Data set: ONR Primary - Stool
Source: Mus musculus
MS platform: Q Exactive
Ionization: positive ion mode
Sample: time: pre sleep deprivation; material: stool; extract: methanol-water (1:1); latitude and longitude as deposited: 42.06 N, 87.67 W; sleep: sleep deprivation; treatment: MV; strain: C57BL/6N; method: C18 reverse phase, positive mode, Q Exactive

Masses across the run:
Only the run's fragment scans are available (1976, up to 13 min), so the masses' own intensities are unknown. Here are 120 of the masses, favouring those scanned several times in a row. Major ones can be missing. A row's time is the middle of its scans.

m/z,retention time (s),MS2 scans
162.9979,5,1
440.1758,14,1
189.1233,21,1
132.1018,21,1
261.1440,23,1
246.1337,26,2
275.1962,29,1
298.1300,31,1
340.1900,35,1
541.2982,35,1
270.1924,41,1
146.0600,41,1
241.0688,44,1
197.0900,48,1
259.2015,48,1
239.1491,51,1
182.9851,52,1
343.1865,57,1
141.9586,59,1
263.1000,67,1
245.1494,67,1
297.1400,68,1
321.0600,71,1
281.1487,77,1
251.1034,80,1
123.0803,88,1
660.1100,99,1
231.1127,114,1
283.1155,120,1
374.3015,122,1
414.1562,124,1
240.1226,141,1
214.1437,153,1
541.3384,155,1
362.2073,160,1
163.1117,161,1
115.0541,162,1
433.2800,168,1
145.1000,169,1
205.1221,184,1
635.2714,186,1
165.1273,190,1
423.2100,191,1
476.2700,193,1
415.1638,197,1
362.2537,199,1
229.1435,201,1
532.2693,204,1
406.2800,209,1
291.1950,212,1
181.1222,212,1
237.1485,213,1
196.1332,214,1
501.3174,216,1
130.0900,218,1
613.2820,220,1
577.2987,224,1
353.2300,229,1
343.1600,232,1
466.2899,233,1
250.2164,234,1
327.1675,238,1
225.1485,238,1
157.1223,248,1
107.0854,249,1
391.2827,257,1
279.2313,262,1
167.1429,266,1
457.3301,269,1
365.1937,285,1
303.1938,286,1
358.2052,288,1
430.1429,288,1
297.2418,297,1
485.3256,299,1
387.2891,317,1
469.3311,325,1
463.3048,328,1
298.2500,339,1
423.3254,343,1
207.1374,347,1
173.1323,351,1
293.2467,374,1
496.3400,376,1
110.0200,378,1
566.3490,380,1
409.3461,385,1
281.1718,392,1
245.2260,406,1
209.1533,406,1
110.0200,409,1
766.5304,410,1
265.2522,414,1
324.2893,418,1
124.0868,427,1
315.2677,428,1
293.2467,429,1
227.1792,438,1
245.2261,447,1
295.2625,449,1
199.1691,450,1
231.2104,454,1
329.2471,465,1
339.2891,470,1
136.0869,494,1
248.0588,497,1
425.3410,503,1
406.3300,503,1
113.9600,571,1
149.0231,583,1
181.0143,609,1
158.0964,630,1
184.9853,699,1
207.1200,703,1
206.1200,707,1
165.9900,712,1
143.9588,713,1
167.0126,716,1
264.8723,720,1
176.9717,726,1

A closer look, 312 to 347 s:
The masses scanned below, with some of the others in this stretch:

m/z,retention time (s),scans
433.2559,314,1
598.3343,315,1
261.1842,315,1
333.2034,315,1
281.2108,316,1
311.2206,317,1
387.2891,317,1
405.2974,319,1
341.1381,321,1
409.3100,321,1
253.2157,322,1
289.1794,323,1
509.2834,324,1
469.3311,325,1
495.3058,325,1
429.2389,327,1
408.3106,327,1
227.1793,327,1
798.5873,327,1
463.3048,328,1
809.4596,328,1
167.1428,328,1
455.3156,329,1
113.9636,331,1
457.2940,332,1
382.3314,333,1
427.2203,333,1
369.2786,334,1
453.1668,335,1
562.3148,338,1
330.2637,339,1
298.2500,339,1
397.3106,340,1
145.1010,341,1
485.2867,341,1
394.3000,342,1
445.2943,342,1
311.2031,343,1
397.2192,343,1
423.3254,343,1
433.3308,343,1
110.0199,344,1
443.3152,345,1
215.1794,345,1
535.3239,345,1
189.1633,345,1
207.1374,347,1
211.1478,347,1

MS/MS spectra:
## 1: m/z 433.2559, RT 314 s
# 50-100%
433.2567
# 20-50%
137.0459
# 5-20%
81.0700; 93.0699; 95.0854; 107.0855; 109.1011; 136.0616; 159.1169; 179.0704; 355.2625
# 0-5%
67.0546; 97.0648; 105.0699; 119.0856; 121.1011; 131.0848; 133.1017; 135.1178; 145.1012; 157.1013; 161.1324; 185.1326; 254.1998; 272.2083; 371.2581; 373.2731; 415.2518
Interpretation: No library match. Formula: undetermined. By mass alone: 161.1324 C12H17+, 159.1169 C12H15+, 157.1013 C12H13+, 145.1012 C11H13+, 137.0459 C5H5N4O+, 136.0616 C5H6N5+, 133.1017 C10H13+, 131.0848 C10H11+, 121.1011 C9H13+, 119.0856 C9H11+, 109.1011 C8H13+, 107.0855 C8H11+, 105.0699 C8H9+, 97.0648 C6H9O+, 95.0854 C7H11+, 93.0699 C7H9+, 81.0700 C6H9+, 67.0546 C5H7+.

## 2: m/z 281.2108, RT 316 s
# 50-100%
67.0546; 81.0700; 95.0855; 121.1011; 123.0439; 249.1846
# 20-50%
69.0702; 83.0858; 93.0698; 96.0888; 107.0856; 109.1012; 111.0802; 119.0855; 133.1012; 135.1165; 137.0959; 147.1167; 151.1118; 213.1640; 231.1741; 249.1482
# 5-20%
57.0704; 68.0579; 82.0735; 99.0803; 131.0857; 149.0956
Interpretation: Composition C17H29O3+; not identified further. (p = 1.00).
Peak formulas, by exact mass: 249.1846 C16H25O2+; 231.1741 C16H23O+; 213.1640 C16H21+; 151.1118 C10H15O+; 149.0956 C10H13O+; 147.1167 C11H15+; 137.0959 C9H13O+; 135.1165 C10H15+; 133.1012 C10H13+; 131.0857 C10H11+; 123.0439 C7H7O2+; 121.1011 C9H13+; 119.0855 C9H11+; 111.0802 C7H11O+; 109.1012 C8H13+; 107.0856 C8H11+; 99.0803 C6H11O+; 95.0855 C7H11+; 93.0698 C7H9+; 83.0858 C6H11+; 81.0700 C6H9+; 69.0702 C5H9+; 67.0546 C5H7+; 57.0704 C4H9+

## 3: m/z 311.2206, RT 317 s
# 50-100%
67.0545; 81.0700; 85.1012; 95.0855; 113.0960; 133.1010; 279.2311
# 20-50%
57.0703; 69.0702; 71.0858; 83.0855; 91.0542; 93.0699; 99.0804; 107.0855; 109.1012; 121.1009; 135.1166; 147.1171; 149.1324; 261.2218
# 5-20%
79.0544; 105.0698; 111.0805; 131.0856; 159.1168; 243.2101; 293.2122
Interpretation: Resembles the [M+H-H2O]+ spectrum of FA 18:1;O2 (m/z 297.2424); the precursor differs by +O -H2. Ion formula C18H31O4+. Most simply CH2 oxidized to a carbonyl, position undetermined. The link is tentative.
Peak formulas, by exact mass: 293.2122 C18H29O3+; 159.1168 C12H15+; 149.1324 C11H17+; 147.1171 C11H15+; 135.1166 C10H15+; 133.1010 C10H13+; 131.0856 C10H11+; 121.1009 C9H13+; 113.0960 C7H13O+; 111.0805 C7H11O+; 109.1012 C8H13+; 107.0855 C8H11+; 105.0698 C8H9+; 99.0804 C6H11O+; 95.0855 C7H11+; 93.0699 C7H9+; 91.0542 C7H7+; 85.1012 C6H13+; 83.0855 C6H11+; 81.0700 C6H9+; 79.0544 C6H7+; 71.0858 C5H11+; 69.0702 C5H9+; 67.0545 C5H7+; 57.0703 C4H9+

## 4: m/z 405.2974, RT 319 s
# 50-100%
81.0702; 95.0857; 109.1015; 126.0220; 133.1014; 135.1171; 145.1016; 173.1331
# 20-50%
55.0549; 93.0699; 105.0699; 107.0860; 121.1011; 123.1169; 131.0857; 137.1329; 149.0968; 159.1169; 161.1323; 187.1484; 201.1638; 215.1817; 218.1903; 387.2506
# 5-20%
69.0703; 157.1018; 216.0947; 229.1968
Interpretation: Best ion formula, uncertain: C25H41O4+. A better scan would help confirm this. (p = 0.65).
Peak formulas, by exact mass: 201.1638 C15H21+; 187.1484 C14H19+; 173.1331 C13H17+; 161.1323 C12H17+; 159.1169 C12H15+; 157.1018 C12H13+; 149.0968 C10H13O+; 145.1016 C11H13+; 137.1329 C10H17+; 135.1171 C10H15+; 133.1014 C10H13+; 131.0857 C10H11+; 123.1169 C9H15+; 121.1011 C9H13+; 109.1015 C8H13+; 107.0860 C8H11+; 105.0699 C8H9+; 95.0857 C7H11+; 93.0699 C7H9+; 81.0702 C6H9+; 69.0703 C5H9+; 55.0549 C4H7+
Chance of each structure for C25H40O4 [M+H]+: COC(=O)CCC(C)C1CCC2C3C(=O)CC4CC(O)CCC4(C)C3CCC12C (0.15); COC(=O)CCC(C)C1CCC2C3CC(=O)C4CC(O)CCC4(C)C3CCC12C (0.05); something else (0.80)

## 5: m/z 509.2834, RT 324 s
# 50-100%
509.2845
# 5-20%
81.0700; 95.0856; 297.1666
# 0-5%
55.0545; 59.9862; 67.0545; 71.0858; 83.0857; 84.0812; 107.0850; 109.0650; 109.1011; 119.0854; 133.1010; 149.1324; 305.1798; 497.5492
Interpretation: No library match. Ranked ion formulas (unconfirmed): C30H41N2O3S+ 0.19; C24H42N2NaO8+ 0.09. By mass alone: 149.1324 C11H17+, 133.1010 C10H13+, 119.0854 C9H11+, 109.1011 C8H13+, 109.0650 C7H9O+, 107.0850 C8H11+, 95.0856 C7H11+, 84.0812 C5H10N+, 83.0857 C6H11+, 81.0700 C6H9+, 71.0858 C5H11+, 67.0545 C5H7+, 55.0545 C4H7+.

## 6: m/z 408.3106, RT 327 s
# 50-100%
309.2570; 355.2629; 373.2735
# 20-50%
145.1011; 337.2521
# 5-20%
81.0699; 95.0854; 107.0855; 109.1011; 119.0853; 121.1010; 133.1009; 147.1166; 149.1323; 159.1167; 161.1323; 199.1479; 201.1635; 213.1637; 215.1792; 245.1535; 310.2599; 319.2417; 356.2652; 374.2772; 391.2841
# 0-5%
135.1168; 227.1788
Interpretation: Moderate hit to 12-Ketolithocholic acid, C(=O)(O)CCC(C)C1CCC2C3CCC4CC(O)CCC4(C)C3CC(=O)C12C; C24H38O4 as [M+NH4]+. The formula is firmer than the structure. (Lipids and lipid-like molecules > Steroids and steroid derivatives).
Peak formulas, by exact mass: 391.2841 C24H39O4+; 373.2735 C24H37O3+; 355.2629 C24H35O2+; 337.2521 C24H33O+; 309.2570 C23H33+; 215.1792 C16H23+; 213.1637 C16H21+; 201.1635 C15H21+; 199.1479 C15H19+; 161.1323 C12H17+; 159.1167 C12H15+; 149.1323 C11H17+; 147.1166 C11H15+; 145.1011 C11H13+; 135.1168 C10H15+; 133.1009 C10H13+; 121.1010 C9H13+; 119.0853 C9H11+; 109.1011 C8H13+; 107.0855 C8H11+; 95.0854 C7H11+; 81.0699 C6H9+

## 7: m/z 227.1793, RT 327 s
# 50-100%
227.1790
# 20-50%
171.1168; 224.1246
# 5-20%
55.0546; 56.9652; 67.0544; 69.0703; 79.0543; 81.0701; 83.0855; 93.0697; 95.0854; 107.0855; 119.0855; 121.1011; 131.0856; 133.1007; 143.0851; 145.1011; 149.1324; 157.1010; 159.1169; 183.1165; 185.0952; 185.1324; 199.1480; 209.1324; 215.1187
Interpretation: Composition C17H23+; not identified further. (p = 0.91).
Peak formulas, by exact mass: 227.1790 C17H23+ (precursor); 199.1480 C15H19+; 185.1324 C14H17+; 183.1165 C14H15+; 171.1168 C13H15+; 159.1169 C12H15+; 157.1010 C12H13+; 149.1324 C11H17+; 145.1011 C11H13+; 143.0851 C11H11+; 133.1007 C10H13+; 131.0856 C10H11+; 121.1011 C9H13+; 119.0855 C9H11+; 107.0855 C8H11+; 95.0854 C7H11+; 93.0697 C7H9+; 83.0855 C6H11+; 81.0701 C6H9+; 79.0543 C6H7+; 69.0703 C5H9+; 67.0544 C5H7+; 55.0546 C4H7+

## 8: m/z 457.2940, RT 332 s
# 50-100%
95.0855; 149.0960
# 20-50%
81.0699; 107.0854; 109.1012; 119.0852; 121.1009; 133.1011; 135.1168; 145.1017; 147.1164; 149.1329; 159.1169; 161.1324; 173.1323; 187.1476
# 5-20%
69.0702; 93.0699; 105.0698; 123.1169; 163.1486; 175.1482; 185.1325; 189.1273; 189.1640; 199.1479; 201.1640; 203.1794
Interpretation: Composition C28H41O5+; not identified further. (p = 0.96).
Peak formulas, by exact mass: 203.1794 C15H23+; 201.1640 C15H21+; 199.1479 C15H19+; 189.1640 C14H21+; 189.1273 C13H17O+; 187.1476 C14H19+; 185.1325 C14H17+; 175.1482 C13H19+; 173.1323 C13H17+; 163.1486 C12H19+; 161.1324 C12H17+; 159.1169 C12H15+; 149.1329 C11H17+; 149.0960 C10H13O+; 147.1164 C11H15+; 145.1017 C11H13+; 135.1168 C10H15+; 133.1011 C10H13+; 123.1169 C9H15+; 121.1009 C9H13+; 119.0852 C9H11+; 109.1012 C8H13+; 107.0854 C8H11+; 105.0698 C8H9+; 95.0855 C7H11+; 93.0699 C7H9+; 81.0699 C6H9+; 69.0702 C5H9+

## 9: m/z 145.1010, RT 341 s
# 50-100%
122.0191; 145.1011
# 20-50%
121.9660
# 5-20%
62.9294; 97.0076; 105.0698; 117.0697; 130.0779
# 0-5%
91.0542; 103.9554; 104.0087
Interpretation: Best ion formula, uncertain: C11H13+. Possibly formed in the source. Some main peaks are unassigned, so the spectrum may be mixed.

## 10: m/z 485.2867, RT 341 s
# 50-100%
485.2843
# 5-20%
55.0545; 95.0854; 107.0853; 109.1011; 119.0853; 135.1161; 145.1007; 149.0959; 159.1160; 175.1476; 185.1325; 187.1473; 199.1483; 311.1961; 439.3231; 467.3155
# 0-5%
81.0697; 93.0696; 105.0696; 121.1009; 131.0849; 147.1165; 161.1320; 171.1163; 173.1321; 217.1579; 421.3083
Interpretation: Likely formula C27H42O6 ([M+Na]+, ion C27H42NaO6+). Another ion of the same compound would help confirm this. (p = 0.78).
Peak formulas, by exact mass: 485.2843 C27H42NaO6+ (precursor); 217.1579 C15H21O+; 199.1483 C15H19+; 187.1473 C14H19+; 185.1325 C14H17+; 175.1476 C13H19+; 173.1321 C13H17+; 171.1163 C13H15+; 161.1320 C12H17+; 159.1160 C12H15+; 149.0959 C10H13O+; 147.1165 C11H15+; 145.1007 C11H13+; 135.1161 C10H15+; 131.0849 C10H11+; 121.1009 C9H13+; 119.0853 C9H11+; 109.1011 C8H13+; 107.0853 C8H11+; 105.0696 C8H9+; 95.0854 C7H11+; 93.0696 C7H9+; 81.0697 C6H9+; 55.0545 C4H7+

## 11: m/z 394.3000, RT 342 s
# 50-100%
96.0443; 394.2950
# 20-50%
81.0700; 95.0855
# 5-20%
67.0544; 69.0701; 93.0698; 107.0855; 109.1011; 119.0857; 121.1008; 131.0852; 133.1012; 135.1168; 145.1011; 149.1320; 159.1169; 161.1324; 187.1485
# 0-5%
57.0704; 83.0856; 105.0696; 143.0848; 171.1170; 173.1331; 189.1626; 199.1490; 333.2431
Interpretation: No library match. Formula: undetermined. By mass alone: 173.1331 C13H17+, 161.1324 C12H17+, 159.1169 C12H15+, 149.1320 C11H17+, 145.1011 C11H13+, 143.0848 C11H11+, 135.1168 C10H15+, 133.1012 C10H13+, 131.0852 C10H11+, 121.1008 C9H13+, 119.0857 C9H11+, 109.1011 C8H13+, 107.0855 C8H11+, 96.0443 C5H6NO+, 95.0855 C7H11+, 93.0698 C7H9+, 81.0700 C6H9+, 69.0701 C5H9+, 67.0544 C5H7+.

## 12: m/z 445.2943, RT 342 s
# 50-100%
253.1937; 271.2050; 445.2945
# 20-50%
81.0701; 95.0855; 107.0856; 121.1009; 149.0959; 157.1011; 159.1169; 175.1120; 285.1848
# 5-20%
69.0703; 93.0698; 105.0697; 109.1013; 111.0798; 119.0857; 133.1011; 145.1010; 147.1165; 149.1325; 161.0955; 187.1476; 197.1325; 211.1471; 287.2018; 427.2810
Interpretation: Likely formula C27H40O5 ([M+H]+, ion C27H41O5+). (p = 0.82).
Peak formulas, by exact mass: 445.2945 C27H41O5+ (precursor); 285.1848 C19H25O2+; 271.2050 C19H27O+; 211.1471 C16H19+; 197.1325 C15H17+; 187.1476 C14H19+; 175.1120 C12H15O+; 161.0955 C11H13O+; 159.1169 C12H15+; 157.1011 C12H13+; 149.1325 C11H17+; 149.0959 C10H13O+; 147.1165 C11H15+; 145.1010 C11H13+; 133.1011 C10H13+; 121.1009 C9H13+; 119.0857 C9H11+; 111.0798 C7H11O+; 109.1013 C8H13+; 107.0856 C8H11+; 105.0697 C8H9+; 95.0855 C7H11+; 93.0698 C7H9+; 81.0701 C6H9+; 69.0703 C5H9+

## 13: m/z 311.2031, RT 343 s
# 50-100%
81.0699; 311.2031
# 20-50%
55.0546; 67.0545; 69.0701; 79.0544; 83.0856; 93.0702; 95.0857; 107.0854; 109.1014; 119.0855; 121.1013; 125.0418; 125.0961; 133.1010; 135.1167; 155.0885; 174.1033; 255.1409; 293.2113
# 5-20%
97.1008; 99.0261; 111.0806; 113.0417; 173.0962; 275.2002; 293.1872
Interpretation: Best ion formula, uncertain: C18H31O2S+. (p = 0.61).
Peak formulas, by exact mass: 311.2031 C18H31O2S+ (precursor); 275.2002 C18H27O2+; 255.1409 C14H23O2S+; 155.0885 C9H15S+; 135.1167 C10H15+; 133.1010 C10H13+; 125.0961 C8H13O+; 125.0418 C7H9S+; 121.1013 C9H13+; 119.0855 C9H11+; 113.0417 C6H9S+; 111.0806 C7H11O+; 109.1014 C8H13+; 107.0854 C8H11+; 99.0261 C5H7S+; 97.1008 C7H13+; 95.0857 C7H11+; 93.0702 C7H9+; 83.0856 C6H11+; 81.0699 C6H9+; 79.0544 C6H7+; 69.0701 C5H9+; 67.0545 C5H7+; 55.0546 C4H7+

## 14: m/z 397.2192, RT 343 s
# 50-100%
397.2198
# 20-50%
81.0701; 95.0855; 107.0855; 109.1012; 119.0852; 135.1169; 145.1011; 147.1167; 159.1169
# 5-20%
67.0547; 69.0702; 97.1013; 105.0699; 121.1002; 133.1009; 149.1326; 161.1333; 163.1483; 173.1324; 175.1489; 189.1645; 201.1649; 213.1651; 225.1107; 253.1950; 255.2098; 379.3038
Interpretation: Composition C21H33O7+; not identified further. (p = 1.00).
Peak formulas, by exact mass: 397.2198 C21H33O7+ (precursor); 255.2098 C19H27+; 253.1950 C19H25+; 189.1645 C14H21+; 175.1489 C13H19+; 173.1324 C13H17+; 163.1483 C12H19+; 161.1333 C12H17+; 159.1169 C12H15+; 149.1326 C11H17+; 147.1167 C11H15+; 145.1011 C11H13+; 135.1169 C10H15+; 133.1009 C10H13+; 121.1002 C9H13+; 119.0852 C9H11+; 109.1012 C8H13+; 107.0855 C8H11+; 105.0699 C8H9+; 97.1013 C7H13+; 95.0855 C7H11+; 81.0701 C6H9+; 69.0702 C5H9+; 67.0547 C5H7+

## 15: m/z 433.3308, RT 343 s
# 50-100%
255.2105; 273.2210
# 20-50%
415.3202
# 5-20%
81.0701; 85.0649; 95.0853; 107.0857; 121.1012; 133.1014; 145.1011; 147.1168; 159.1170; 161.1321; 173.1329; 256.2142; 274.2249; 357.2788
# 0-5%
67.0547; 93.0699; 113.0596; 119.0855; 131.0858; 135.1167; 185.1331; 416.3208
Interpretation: Tentatively Barbourgenin, CC1C2C(CC3C4CCC5CC(O)CCC5(C)C4CCC32C)OC12CCC(CO)CO2 or a related isomer (C27H44O4, [M+H]+). (p = 0.50).
Peak formulas, by exact mass: 415.3202 C27H43O3+; 357.2788 C24H37O2+; 273.2210 C19H29O+; 255.2105 C19H27+; 185.1331 C14H17+; 173.1329 C13H17+; 161.1321 C12H17+; 159.1170 C12H15+; 147.1168 C11H15+; 145.1011 C11H13+; 135.1167 C10H15+; 133.1014 C10H13+; 121.1012 C9H13+; 107.0857 C8H11+; 95.0853 C7H11+; 93.0699 C7H9+; 85.0649 C5H9O+; 81.0701 C6H9+

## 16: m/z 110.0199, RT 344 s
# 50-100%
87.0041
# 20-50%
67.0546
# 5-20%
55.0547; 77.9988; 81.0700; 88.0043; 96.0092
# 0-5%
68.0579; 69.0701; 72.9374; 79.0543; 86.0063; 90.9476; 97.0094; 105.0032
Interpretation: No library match. Formula: undetermined.

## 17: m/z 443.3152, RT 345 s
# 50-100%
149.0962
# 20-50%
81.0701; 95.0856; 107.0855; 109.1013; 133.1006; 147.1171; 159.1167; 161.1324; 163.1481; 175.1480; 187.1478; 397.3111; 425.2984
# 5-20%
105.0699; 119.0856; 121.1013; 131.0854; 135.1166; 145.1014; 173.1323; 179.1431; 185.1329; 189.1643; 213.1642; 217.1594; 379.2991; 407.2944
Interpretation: Level 3: related to the [M+H]+ ion of a known compound, CC(C(O)C=CC(C)(C)O)C1CCC2(C)C3C(=O)C=C4C(CCC(O)C4(C)C)C3(C)CCC12C, with -C2H6 (-30.0470 Da). Likely C28H42O4, observed as [M+H]+. Treat the relationship as a lead only.
Peak formulas, by exact mass: 217.1594 C15H21O+; 213.1642 C16H21+; 189.1643 C14H21+; 187.1478 C14H19+; 185.1329 C14H17+; 175.1480 C13H19+; 173.1323 C13H17+; 163.1481 C12H19+; 161.1324 C12H17+; 159.1167 C12H15+; 149.0962 C10H13O+; 147.1171 C11H15+; 145.1014 C11H13+; 135.1166 C10H15+; 133.1006 C10H13+; 131.0854 C10H11+; 121.1013 C9H13+; 119.0856 C9H11+; 109.1013 C8H13+; 107.0855 C8H11+; 105.0699 C8H9+; 95.0856 C7H11+; 81.0701 C6H9+

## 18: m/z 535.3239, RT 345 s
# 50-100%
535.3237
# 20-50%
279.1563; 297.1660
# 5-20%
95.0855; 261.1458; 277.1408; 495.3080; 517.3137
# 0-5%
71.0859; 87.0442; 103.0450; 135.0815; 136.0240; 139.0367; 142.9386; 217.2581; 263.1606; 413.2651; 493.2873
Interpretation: Best ion formula, uncertain: C28H48NaO8+. (p = 0.75).
Peak formulas, by exact mass: 535.3237 C28H48NaO8+ (precursor); 517.3137 C28H46NaO7+; 413.2651 C24H38NaO4+; 297.1660 C14H26NaO5+; 279.1563 C14H24NaO4+; 277.1408 C14H22NaO4+; 263.1606 C14H24NaO3+; 261.1458 C14H22NaO3+; 139.0367 C5H8NaO3+; 95.0855 C7H11+; 87.0442 C4H7O2+; 71.0859 C5H11+

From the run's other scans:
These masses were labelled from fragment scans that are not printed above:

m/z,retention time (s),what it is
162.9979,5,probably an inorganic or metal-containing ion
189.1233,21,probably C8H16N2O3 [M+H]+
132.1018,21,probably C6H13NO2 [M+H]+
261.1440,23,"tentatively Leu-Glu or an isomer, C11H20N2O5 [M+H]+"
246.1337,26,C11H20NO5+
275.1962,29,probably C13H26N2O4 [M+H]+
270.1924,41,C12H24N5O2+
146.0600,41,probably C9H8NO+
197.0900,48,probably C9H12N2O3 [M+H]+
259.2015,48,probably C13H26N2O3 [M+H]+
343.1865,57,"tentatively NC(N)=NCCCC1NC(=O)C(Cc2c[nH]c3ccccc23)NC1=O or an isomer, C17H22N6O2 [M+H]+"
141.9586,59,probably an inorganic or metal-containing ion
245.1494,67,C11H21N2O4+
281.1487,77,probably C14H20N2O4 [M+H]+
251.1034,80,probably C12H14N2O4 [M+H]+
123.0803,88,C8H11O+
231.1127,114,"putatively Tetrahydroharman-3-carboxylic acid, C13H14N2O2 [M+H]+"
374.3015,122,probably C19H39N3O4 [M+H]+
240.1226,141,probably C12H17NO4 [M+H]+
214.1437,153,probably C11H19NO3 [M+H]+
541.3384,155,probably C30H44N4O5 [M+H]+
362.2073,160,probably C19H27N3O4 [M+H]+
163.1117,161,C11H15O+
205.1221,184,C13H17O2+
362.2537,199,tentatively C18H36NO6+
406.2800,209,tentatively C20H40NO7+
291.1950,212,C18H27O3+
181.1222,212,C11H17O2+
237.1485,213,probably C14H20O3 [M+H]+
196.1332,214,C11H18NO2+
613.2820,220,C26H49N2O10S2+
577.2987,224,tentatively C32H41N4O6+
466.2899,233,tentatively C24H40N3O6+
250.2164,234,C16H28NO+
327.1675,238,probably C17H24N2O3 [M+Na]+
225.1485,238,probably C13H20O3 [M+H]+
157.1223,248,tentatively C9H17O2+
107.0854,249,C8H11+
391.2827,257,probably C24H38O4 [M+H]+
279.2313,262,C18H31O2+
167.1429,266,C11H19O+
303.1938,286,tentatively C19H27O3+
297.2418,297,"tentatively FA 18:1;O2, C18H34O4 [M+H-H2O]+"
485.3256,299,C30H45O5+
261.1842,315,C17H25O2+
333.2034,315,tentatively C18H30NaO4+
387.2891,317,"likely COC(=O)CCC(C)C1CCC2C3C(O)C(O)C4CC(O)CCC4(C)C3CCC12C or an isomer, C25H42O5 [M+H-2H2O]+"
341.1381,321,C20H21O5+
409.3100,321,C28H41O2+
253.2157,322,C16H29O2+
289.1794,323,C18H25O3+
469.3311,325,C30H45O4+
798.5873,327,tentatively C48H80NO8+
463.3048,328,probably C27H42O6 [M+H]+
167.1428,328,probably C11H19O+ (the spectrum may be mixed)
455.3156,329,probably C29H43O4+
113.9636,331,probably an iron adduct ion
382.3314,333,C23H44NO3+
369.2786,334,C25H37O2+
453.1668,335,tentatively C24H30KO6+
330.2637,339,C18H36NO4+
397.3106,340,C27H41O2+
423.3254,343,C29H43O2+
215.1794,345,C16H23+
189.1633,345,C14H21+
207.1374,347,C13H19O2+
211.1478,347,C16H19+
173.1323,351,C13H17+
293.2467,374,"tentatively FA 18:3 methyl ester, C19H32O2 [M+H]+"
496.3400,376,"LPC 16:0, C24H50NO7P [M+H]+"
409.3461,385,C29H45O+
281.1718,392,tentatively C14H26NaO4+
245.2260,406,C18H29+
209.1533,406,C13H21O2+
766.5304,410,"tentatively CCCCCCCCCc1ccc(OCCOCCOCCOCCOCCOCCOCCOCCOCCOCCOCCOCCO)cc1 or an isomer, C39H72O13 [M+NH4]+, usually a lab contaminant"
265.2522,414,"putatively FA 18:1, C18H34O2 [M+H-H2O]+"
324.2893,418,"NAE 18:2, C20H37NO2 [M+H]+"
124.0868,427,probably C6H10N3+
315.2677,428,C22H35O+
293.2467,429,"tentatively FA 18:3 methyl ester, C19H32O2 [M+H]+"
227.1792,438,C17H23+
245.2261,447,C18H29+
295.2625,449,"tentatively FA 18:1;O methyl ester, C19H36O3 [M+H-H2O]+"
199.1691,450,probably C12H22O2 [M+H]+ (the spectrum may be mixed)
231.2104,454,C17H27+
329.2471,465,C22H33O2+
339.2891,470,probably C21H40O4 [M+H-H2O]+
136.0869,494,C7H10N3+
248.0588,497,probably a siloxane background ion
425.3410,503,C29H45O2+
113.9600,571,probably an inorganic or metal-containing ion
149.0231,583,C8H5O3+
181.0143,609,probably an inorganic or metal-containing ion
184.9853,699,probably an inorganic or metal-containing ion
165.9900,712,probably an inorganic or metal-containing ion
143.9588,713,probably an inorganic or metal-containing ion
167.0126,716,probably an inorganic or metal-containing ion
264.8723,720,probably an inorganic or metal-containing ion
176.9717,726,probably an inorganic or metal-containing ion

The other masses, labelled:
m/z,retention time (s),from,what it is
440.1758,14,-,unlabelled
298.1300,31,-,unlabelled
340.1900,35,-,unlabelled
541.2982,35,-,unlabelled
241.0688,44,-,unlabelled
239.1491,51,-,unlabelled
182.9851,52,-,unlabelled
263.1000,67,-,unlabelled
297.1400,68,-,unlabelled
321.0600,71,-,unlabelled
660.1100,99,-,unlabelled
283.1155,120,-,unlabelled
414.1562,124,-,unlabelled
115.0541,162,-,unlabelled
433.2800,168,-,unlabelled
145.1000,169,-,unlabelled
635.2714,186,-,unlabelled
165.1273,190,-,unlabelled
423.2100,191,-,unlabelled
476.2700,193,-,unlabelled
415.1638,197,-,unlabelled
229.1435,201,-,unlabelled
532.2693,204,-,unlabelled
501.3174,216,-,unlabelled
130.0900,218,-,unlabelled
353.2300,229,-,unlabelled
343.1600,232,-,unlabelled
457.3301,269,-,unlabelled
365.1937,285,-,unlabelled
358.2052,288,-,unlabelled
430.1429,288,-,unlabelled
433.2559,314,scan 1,unlabelled
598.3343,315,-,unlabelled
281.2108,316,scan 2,C17H29O3+
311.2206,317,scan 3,C18H31O4+
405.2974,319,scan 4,tentatively C25H41O4+
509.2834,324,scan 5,unlabelled
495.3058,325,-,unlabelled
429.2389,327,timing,probably [M+K]+ of the molecule that gives 408.3106 (tentatively 12-Ketolithocholic acid or an isomer)
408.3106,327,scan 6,"tentatively 12-Ketolithocholic acid or an isomer, C24H38O4 [M+NH4]+"
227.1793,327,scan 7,C17H23+
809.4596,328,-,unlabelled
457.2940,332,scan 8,C28H41O5+
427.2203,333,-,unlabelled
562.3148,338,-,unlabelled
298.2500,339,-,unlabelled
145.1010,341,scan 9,tentatively C11H13+ (the spectrum may be mixed)
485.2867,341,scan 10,probably C27H42O6 [M+Na]+
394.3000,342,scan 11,unlabelled
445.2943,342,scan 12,probably C27H40O5 [M+H]+
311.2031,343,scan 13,tentatively C18H31O2S+
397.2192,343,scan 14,C21H33O7+
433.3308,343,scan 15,"tentatively Barbourgenin or an isomer, C27H44O4 [M+H]+"
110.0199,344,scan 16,unlabelled
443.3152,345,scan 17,probably C28H42O4 [M+H]+
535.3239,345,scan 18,tentatively C28H48NaO8+
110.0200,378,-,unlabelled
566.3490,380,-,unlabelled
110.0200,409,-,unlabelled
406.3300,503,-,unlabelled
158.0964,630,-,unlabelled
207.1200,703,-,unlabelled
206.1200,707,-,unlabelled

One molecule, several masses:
- At 327 s, 2 masses probably come from one molecule, tentatively 12-Ketolithocholic acid or an isomer (C24H38O4): 408.3106 [M+NH4]+ and 429.2389 [M+K]+.